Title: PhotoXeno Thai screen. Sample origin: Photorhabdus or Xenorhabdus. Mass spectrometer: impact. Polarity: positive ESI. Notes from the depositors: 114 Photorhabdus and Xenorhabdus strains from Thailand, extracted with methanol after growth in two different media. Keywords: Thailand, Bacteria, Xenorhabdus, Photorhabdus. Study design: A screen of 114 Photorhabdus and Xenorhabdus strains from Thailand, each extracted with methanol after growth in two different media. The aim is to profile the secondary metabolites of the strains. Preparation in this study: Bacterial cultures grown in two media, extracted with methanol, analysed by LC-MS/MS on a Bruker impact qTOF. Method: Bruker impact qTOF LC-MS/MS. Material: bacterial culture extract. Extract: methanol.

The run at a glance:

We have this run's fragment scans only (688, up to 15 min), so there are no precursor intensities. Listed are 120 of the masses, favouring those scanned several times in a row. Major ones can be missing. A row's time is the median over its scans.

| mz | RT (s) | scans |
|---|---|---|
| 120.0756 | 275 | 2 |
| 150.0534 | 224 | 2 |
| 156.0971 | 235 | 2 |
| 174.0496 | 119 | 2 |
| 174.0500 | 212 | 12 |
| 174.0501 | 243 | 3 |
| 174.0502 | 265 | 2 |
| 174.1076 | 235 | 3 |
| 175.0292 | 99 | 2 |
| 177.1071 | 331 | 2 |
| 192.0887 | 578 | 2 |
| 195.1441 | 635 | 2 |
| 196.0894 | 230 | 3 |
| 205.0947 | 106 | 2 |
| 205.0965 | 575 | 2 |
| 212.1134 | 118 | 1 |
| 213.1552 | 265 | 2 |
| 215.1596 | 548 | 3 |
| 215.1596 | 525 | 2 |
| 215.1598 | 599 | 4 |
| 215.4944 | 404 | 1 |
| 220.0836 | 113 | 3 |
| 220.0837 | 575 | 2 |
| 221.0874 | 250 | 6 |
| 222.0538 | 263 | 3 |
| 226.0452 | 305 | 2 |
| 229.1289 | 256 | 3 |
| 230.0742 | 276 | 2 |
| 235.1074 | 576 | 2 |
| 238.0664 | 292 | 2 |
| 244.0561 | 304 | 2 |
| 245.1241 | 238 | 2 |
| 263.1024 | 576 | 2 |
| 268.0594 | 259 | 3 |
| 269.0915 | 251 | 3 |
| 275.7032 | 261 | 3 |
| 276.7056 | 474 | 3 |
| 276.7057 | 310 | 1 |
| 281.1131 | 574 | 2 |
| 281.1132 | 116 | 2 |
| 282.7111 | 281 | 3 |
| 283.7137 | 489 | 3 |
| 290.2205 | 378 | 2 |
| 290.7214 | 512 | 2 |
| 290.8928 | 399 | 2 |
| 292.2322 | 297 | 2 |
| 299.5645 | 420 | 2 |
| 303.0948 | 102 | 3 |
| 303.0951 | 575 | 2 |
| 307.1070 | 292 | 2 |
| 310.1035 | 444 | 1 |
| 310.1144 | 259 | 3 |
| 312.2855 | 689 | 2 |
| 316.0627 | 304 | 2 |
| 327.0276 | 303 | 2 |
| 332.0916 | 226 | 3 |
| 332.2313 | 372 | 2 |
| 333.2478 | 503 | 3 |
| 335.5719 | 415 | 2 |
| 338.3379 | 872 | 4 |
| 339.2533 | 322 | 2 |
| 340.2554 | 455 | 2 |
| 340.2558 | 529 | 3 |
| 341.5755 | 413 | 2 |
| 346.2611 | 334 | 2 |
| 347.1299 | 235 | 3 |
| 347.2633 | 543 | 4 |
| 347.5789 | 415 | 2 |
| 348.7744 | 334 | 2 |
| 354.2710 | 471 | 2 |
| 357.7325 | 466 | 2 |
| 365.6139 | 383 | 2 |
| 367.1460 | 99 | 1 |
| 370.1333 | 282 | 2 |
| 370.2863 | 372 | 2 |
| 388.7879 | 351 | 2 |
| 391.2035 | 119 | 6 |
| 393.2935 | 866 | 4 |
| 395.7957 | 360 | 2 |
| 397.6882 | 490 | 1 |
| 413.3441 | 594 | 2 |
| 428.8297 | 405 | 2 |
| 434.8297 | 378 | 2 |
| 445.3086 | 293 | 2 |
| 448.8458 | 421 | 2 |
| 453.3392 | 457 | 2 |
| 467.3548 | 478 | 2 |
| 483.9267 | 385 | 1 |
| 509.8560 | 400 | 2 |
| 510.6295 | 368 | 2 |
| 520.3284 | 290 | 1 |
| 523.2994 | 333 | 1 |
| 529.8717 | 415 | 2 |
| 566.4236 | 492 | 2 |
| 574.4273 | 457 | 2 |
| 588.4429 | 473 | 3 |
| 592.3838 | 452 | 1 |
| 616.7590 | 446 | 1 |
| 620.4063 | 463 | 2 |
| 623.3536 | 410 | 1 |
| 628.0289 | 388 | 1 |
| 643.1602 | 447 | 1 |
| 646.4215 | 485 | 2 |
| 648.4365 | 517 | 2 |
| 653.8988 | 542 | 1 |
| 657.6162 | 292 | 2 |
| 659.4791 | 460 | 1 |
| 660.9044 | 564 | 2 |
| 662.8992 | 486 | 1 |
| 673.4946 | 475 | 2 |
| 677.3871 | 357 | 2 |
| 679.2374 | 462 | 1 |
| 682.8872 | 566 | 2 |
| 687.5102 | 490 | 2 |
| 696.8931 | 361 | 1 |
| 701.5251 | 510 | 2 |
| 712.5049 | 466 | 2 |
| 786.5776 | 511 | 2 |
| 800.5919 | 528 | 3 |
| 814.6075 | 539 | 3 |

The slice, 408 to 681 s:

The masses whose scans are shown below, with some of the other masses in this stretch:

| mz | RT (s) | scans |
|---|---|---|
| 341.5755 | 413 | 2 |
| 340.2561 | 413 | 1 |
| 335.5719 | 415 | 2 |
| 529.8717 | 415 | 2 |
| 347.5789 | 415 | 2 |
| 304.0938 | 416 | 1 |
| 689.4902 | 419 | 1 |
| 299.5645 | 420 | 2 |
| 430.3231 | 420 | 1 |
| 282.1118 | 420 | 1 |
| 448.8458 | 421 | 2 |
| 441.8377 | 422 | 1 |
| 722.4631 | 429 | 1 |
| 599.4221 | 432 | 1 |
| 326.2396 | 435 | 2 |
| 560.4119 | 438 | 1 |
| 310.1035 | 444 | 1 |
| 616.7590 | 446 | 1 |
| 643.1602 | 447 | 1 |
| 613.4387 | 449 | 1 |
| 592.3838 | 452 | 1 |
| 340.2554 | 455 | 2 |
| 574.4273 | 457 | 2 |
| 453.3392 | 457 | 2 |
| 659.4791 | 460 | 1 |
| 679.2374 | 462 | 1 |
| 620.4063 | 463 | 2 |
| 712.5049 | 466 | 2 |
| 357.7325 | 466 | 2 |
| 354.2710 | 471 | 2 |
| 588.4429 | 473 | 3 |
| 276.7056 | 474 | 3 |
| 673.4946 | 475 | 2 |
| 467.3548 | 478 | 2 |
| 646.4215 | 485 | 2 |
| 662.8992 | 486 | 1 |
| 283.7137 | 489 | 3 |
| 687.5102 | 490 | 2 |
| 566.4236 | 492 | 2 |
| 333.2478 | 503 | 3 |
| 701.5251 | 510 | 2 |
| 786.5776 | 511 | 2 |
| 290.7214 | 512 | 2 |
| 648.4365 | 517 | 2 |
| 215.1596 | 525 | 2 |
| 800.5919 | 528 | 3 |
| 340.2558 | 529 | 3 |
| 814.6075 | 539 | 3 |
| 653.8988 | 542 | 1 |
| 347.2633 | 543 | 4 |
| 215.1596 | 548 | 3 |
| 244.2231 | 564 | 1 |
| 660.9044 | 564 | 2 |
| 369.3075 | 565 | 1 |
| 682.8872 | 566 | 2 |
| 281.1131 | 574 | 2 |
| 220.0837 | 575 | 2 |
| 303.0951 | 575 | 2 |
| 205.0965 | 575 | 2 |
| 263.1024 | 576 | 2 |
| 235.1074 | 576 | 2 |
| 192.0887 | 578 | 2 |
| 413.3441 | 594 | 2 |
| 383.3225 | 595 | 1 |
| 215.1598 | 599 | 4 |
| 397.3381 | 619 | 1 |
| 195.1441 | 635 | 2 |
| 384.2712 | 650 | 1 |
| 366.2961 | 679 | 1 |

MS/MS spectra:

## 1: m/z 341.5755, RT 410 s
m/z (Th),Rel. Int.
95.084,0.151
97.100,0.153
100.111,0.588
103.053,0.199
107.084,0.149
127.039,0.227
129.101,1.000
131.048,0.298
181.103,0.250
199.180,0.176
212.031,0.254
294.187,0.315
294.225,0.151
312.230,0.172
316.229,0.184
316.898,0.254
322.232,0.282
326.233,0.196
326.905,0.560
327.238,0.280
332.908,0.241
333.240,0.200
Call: Low-mass fragments fit 100.111 C6H14N+, 97.100 C7H13+.

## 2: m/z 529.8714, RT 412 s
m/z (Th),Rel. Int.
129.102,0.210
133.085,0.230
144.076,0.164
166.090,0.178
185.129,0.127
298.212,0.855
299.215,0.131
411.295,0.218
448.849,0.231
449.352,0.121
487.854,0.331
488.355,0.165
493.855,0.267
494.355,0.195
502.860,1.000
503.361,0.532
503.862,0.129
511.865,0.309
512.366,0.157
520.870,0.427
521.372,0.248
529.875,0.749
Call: Neutral losses: H2O to 511.865, HCN to 502.860, 2 H2O to 493.855.

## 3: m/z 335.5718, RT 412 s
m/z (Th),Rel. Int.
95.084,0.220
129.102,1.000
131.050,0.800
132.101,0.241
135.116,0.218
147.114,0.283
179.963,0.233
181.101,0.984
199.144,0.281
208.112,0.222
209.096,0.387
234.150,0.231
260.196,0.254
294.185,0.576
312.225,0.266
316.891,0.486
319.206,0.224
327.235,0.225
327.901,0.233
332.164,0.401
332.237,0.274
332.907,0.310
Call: Unknown.

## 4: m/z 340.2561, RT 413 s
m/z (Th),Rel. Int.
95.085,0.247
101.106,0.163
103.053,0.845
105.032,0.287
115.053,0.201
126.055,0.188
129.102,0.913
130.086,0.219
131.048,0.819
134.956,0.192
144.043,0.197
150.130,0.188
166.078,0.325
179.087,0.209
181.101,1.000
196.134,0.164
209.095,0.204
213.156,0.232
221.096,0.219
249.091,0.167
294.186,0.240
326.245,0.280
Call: Low-mass fragments fit 101.106 C5H13N2+. Tentative formulas, best first: C18H34N3O3+ 0.23.

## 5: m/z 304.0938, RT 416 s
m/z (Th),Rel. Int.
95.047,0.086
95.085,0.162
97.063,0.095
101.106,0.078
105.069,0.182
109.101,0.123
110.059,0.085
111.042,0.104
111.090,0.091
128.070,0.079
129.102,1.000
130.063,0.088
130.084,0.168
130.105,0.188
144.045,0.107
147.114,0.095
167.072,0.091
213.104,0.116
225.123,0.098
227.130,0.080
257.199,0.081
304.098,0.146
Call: Low-mass fragments fit 109.101 C8H13+, 101.106 C5H13N2+. Tentative formulas, best first: C11H18N3O5S+ 0.12.

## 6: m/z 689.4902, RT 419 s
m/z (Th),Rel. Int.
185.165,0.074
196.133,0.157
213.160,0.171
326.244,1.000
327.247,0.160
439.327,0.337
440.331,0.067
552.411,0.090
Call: Likely formula C37H64N6O6 ([M+H]+, ion C37H65N6O6+). Estimated probability 0.71.
Ranked candidates for C37H64N6O6 [M+H]+: 0.08 CNC(C(=O)NC(C(=O)N(C)C(C(=O)N(C)C(C(=O)N(C)C(C(=O)NCCc1ccc(O)cc1)C(C)C)C(C)C)C(C)C)C(C)C)C(C)C; 0.07 CNC(C(=O)NC(C(=O)N(C)C(C(=O)N(C)C(C(=O)N(C)C(C(=O)NCC(O)c1ccccc1)C(C)C)C(C)C)C(C)C)C(C)C)C(C)C; 0.05 CNC(C(=O)NC(C(=O)N(C)C(C(=O)N(C)C(C(=O)N(C)C(C(=O)NCCc1ccccc1O)C(C)C)C(C)C)C(C)C)C(C)C)C(C)C (in silico); 0.03 CNC(C(=O)NC(C(=O)N(C)C(C(=O)N(C)C(C(=O)N(C)C(C(=O)NCCc1cccc(O)c1)C(C)C)C(C)C)C(C)C)C(C)C)C(C)C (in silico); 0.77 not listed

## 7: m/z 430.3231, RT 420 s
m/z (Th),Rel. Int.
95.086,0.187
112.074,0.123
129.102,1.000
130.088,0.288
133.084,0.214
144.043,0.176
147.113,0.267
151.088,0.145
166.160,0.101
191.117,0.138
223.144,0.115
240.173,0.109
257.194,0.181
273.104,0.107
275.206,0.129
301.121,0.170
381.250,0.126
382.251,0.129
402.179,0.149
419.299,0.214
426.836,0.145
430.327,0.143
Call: Low-mass fragments fit 166.160 C11H20N+, 95.086 C7H11+.

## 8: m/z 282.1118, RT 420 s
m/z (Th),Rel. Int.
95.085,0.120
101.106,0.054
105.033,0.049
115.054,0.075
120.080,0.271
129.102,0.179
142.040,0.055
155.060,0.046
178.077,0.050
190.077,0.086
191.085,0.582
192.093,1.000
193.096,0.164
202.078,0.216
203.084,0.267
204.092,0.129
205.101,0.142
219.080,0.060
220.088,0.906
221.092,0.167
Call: Likely calcium adduct ion: CaC13H22O4+. Estimated probability 0.56.

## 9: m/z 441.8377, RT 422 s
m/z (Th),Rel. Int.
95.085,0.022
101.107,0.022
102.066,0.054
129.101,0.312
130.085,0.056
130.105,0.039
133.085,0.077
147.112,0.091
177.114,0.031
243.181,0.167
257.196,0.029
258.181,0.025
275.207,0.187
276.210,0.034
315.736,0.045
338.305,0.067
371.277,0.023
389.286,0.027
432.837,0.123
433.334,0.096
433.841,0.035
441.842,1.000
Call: Low-mass fragments fit 101.107 C5H13N2+.

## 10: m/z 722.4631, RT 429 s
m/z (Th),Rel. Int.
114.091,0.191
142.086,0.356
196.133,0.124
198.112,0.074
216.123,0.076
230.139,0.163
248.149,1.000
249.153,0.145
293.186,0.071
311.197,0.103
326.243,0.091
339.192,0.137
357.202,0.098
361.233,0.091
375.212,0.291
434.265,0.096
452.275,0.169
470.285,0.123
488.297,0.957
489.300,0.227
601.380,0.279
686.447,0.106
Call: Neutral losses: 2 H2O to 686.447.

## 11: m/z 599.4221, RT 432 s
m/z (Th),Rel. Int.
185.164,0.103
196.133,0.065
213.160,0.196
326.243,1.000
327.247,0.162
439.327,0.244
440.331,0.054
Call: Tentatively Rhabdopeptide I, CNC(C(=O)NC(C(=O)N(C)C(C(=O)N(C)C(C(=O)NCCc1c[nH]c2ccccc12)C(C)C)C(C)C)C(C)C)C(C)C or a related isomer (C33H54N6O4, [M+H]+). Estimated probability 0.53. Likely class: Carboxylic acids and derivatives.

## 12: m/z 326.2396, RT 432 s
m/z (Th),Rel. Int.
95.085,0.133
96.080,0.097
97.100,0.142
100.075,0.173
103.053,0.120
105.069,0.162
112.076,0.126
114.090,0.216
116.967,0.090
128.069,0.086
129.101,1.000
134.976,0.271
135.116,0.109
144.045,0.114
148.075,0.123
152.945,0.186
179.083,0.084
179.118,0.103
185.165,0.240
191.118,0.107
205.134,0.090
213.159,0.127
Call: Low-mass fragments fit 97.100 C7H13+.

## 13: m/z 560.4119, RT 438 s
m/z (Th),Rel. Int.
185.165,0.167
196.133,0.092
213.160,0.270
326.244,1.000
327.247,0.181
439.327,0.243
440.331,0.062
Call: Assigned ions: 213.160 C11H21N2O2+, 196.133 C11H18NO2+, 185.165 C10H21N2O+. Tentatively CNC(C(=O)NC(C(=O)N(C)C(C(=O)N(C)C(C(=O)NCCc1ccccc1)C(C)C)C(C)C)C(C)C)C(C)C or a related isomer (C31H53N5O4, [M+H]+). Estimated probability 0.55.

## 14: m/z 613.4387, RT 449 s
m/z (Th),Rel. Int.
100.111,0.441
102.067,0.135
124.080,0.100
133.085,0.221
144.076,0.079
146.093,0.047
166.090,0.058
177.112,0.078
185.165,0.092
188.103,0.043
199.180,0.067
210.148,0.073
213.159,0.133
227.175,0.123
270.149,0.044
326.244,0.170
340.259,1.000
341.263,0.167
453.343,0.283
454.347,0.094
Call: Likely formula C34H56N6O4 ([M+H]+, ion C34H57N6O4+). Estimated probability 0.96. Likely class: Carboxylic acids and derivatives.
Ranked candidates for C34H56N6O4 [M+H]+: 0.15 CC(C)C(NC(=O)C(C(C)C)N(C)C)C(=O)N(C)C(C(=O)N(C)C(C(=O)NCCc1c[nH]c2ccccc12)C(C)C)C(C)C (in silico); 0.85 not listed

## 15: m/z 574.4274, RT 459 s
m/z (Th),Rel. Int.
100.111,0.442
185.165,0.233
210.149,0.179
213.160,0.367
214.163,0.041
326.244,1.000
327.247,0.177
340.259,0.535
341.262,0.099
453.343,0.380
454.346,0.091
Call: Likely formula C32H55N5O4 ([M+H]+, ion C32H56N5O4+). Estimated probability 0.98. Likely class: Carboxylic acids and derivatives.
Ranked candidates for C32H55N5O4 [M+H]+: 0.11 CNC(C(=O)NC(C(=O)N(C)C(C(=O)N(C)C(CC(C)C)C(=O)NCCc1ccccc1)C(C)C)C(C)C)C(C)C (in silico); 0.10 Rhabdopeptide 1, CNC(CC(C)C)C(=O)N(C)C(C(=O)NC(C(=O)N(C)C(C(=O)NCCc1ccccc1)C(C)C)C(C)C)C(C)C; 0.04 CCC(C)C(C(=O)NCCc1ccccc1)N(C)C(=O)C(C(C)C)N(C)C(=O)C(NC(=O)C(NC)C(C)C)C(C)C (in silico); 0.03 CNC(CC(C)C)C(=O)NC(C(=O)N(C)C(C(=O)N(C)C(C(=O)NCCc1ccccc1)C(C)C)C(C)C)C(C)C; 0.72 not listed

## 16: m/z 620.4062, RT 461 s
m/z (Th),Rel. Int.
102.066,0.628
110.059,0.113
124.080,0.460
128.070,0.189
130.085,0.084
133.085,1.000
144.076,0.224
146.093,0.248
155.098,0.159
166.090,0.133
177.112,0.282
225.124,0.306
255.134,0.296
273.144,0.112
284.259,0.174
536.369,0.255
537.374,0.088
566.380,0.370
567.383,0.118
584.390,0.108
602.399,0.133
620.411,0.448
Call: Neutral losses: H2O to 602.399, 2 H2O to 584.390, 3 H2O to 566.380.

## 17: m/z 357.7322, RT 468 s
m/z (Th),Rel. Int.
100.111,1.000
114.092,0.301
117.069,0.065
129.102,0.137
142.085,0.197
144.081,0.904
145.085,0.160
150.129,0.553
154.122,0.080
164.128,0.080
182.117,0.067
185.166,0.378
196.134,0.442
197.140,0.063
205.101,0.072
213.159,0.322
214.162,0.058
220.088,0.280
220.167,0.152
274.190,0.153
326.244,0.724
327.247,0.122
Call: Low-mass fragments fit 150.129 C10H16N+, 100.111 C6H14N+.

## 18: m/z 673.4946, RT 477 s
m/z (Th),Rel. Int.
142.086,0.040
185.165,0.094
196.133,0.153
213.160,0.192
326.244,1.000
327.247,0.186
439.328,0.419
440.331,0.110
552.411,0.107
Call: Peaks explained: 213.160 C11H21N2O2+, 196.133 C11H18NO2+. Likely formula C37H64N6O5 ([M+H]+, ion C37H65N6O5+). Estimated probability 0.98. Likely class: Carboxylic acids and derivatives.
Ranked candidates for C37H64N6O5 [M+H]+: 0.50 CNC(C(=O)NC(C(=O)N(C)C(C(=O)N(C)C(C(=O)N(C)C(C(=O)NCCc1ccccc1)C(C)C)C(C)C)C(C)C)C(C)C)C(C)C; 0.50 not listed

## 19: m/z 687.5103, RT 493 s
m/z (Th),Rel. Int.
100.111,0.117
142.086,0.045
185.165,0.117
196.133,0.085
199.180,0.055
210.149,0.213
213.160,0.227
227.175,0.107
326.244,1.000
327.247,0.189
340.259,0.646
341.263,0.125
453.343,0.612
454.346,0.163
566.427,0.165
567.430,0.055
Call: Likely formula C38H66N6O5 ([M+H]+, ion C38H67N6O5+). Estimated probability 0.96.
Ranked candidates for C38H66N6O5 [M+H]+: 0.08 CNC(C(=O)NC(C(=O)N(C)C(C(=O)N(C)C(C(=O)N(C)C(CC(C)C)C(=O)NCCc1ccccc1)C(C)C)C(C)C)C(C)C)C(C)C (in silico); 0.05 CNC(CC(C)C)C(=O)N(C)C(C(=O)NC(C(=O)N(C)C(C(=O)N(C)C(C(=O)NCCc1ccccc1)C(C)C)C(C)C)C(C)C)C(C)C; 0.05 CNC(CC(C)C)C(=O)NC(C(=O)N(C)C(C(=O)N(C)C(C(=O)N(C)C(C(=O)NCCc1ccccc1)C(C)C)C(C)C)C(C)C)C(C)C; 0.82 not listed

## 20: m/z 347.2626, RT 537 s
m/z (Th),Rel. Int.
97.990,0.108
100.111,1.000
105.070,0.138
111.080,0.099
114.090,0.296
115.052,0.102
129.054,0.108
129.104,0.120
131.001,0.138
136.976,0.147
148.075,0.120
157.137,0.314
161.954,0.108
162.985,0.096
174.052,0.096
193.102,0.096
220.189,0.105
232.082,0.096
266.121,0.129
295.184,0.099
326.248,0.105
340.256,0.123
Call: Low-mass fragments fit 100.111 C6H14N+.

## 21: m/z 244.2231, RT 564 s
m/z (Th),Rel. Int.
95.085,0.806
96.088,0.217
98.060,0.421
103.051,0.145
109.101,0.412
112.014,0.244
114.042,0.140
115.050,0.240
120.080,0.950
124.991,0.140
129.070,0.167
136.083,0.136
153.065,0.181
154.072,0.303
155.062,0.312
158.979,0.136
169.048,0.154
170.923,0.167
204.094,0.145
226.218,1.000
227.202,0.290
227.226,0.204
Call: Peaks explained: 226.218 C14H28NO+, 95.085 C7H11+. Tentative composition C14H30NO2+. Some main peaks are unassigned, so the spectrum may be mixed.

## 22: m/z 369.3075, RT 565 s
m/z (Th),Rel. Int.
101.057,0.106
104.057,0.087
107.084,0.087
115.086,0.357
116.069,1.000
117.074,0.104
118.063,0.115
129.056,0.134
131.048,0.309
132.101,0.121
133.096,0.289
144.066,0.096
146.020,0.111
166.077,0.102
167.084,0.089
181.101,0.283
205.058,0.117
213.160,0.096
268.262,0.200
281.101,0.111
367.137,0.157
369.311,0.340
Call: Tentative composition C21H41N2O3+. Estimated probability 0.75. Likely class: Carboxylic acids and derivatives.

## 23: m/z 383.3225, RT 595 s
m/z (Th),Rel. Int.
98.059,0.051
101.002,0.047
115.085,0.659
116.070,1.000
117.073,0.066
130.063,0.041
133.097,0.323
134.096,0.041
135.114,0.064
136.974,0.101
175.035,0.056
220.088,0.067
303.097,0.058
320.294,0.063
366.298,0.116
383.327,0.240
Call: Fragment formulas: 366.298 C22H40NO3+, 320.294 C21H38NO+, 135.114 C5H15N2O2+, 133.097 C5H13N2O2+, 116.070 C5H10NO2+, 115.085 C5H11N2O+. Level 3: related to FA 22:2 amide of ornithine, with -C5H8 (-68.0626 Da). That gives C22H42N2O3 ([M+H]+). The link is tentative.

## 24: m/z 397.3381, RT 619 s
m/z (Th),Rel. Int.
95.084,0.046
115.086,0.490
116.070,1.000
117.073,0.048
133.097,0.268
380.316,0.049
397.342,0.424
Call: Fragment formulas: 116.070 C5H10NO2+, 115.086 C5H11N2O+. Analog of FA 19:2 amide of ornithine; mass difference -12.0000, -C. Ion C23H45N2O3+, neutral C23H44N2O3.

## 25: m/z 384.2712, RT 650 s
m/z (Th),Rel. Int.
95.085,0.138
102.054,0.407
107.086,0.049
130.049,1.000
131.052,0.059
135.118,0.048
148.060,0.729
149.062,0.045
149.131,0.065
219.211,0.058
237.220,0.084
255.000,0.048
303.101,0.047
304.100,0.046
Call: A weak lead: FA 16:1 amide of glutamic acid, C21H37NO5, [M+H]+. Estimated probability 0.58.

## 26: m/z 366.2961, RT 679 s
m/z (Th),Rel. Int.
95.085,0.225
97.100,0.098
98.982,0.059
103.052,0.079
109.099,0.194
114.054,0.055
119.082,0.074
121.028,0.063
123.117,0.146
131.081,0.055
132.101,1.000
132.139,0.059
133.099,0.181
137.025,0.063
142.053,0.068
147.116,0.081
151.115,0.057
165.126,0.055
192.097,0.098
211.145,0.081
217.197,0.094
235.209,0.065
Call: Peaks explained: 133.099 C10H13+, 132.101 C6H14NO2+, 123.117 C9H15+, 109.099 C8H13+, 97.100 C7H13+, 95.085 C7H11+. Ion formula C22H40NO3+; adduct and structure open. Estimated probability 0.91. Likely class: Carboxylic acids and derivatives.

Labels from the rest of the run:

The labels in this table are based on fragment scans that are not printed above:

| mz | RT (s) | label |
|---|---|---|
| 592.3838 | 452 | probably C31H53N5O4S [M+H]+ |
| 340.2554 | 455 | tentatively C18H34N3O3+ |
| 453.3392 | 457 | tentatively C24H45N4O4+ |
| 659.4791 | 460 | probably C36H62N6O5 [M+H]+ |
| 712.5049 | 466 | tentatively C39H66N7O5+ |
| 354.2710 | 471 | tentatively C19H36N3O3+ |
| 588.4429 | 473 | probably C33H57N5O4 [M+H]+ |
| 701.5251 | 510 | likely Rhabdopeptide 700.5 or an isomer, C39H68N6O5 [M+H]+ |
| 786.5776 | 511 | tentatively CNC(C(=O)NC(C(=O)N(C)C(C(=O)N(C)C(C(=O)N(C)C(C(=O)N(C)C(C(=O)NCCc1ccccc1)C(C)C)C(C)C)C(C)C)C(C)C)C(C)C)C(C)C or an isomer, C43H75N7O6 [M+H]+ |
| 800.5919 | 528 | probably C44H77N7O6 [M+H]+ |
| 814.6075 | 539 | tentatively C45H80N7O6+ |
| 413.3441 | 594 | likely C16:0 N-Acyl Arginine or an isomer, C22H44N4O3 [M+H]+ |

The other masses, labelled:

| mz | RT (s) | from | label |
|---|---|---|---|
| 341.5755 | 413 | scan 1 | unknown |
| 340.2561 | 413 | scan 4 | unknown |
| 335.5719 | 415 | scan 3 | unknown |
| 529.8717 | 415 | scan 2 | unknown |
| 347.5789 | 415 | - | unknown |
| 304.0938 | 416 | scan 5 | unknown |
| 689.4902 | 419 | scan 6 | probably C37H64N6O6 [M+H]+ |
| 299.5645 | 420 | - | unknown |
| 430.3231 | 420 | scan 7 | unknown |
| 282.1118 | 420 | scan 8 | probably a calcium adduct ion |
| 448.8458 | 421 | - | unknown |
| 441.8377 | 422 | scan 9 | unknown |
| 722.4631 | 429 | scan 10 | unknown |
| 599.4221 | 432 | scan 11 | tentatively Rhabdopeptide I or an isomer, C33H54N6O4 [M+H]+ |
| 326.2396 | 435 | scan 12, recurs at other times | unknown (perhaps background, or a peak's tail) |
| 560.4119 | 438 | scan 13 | tentatively CNC(C(=O)NC(C(=O)N(C)C(C(=O)N(C)C(C(=O)NCCc1ccccc1)C(C)C)C(C)C)C(C)C)C(C)C or an isomer, C31H53N5O4 [M+H]+ |
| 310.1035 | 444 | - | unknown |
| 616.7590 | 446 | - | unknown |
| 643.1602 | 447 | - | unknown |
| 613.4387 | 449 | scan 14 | probably C34H56N6O4 [M+H]+ |
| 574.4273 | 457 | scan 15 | probably C32H55N5O4 [M+H]+ |
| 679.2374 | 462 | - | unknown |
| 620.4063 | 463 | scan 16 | unknown |
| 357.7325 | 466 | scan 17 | unknown |
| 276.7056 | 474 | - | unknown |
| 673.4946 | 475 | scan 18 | probably C37H64N6O5 [M+H]+ |
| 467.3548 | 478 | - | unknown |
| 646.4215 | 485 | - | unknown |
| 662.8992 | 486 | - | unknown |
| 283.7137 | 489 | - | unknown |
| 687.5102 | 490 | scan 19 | probably C38H66N6O5 [M+H]+ |
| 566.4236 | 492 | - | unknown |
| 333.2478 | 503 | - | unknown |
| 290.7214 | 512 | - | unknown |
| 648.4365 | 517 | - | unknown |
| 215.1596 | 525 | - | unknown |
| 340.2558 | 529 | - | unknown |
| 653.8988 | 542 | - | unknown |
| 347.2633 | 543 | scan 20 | unknown |
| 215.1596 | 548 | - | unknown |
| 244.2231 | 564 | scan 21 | tentatively C14H30NO2+ (the spectrum may be mixed) |
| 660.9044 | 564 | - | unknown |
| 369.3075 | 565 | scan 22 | tentatively C21H41N2O3+ |
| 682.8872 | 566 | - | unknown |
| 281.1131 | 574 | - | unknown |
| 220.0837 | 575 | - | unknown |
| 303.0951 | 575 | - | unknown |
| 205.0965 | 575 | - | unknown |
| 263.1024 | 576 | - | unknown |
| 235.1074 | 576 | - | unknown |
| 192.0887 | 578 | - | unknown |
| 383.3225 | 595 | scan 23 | probably C22H42N2O3 [M+H]+ |
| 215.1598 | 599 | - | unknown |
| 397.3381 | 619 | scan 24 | C23H45N2O3+ |
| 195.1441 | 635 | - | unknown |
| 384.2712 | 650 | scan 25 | tentatively FA 16:1 amide of glutamic acid, C21H37NO5 [M+H]+ |
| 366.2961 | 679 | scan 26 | C22H40NO3+ |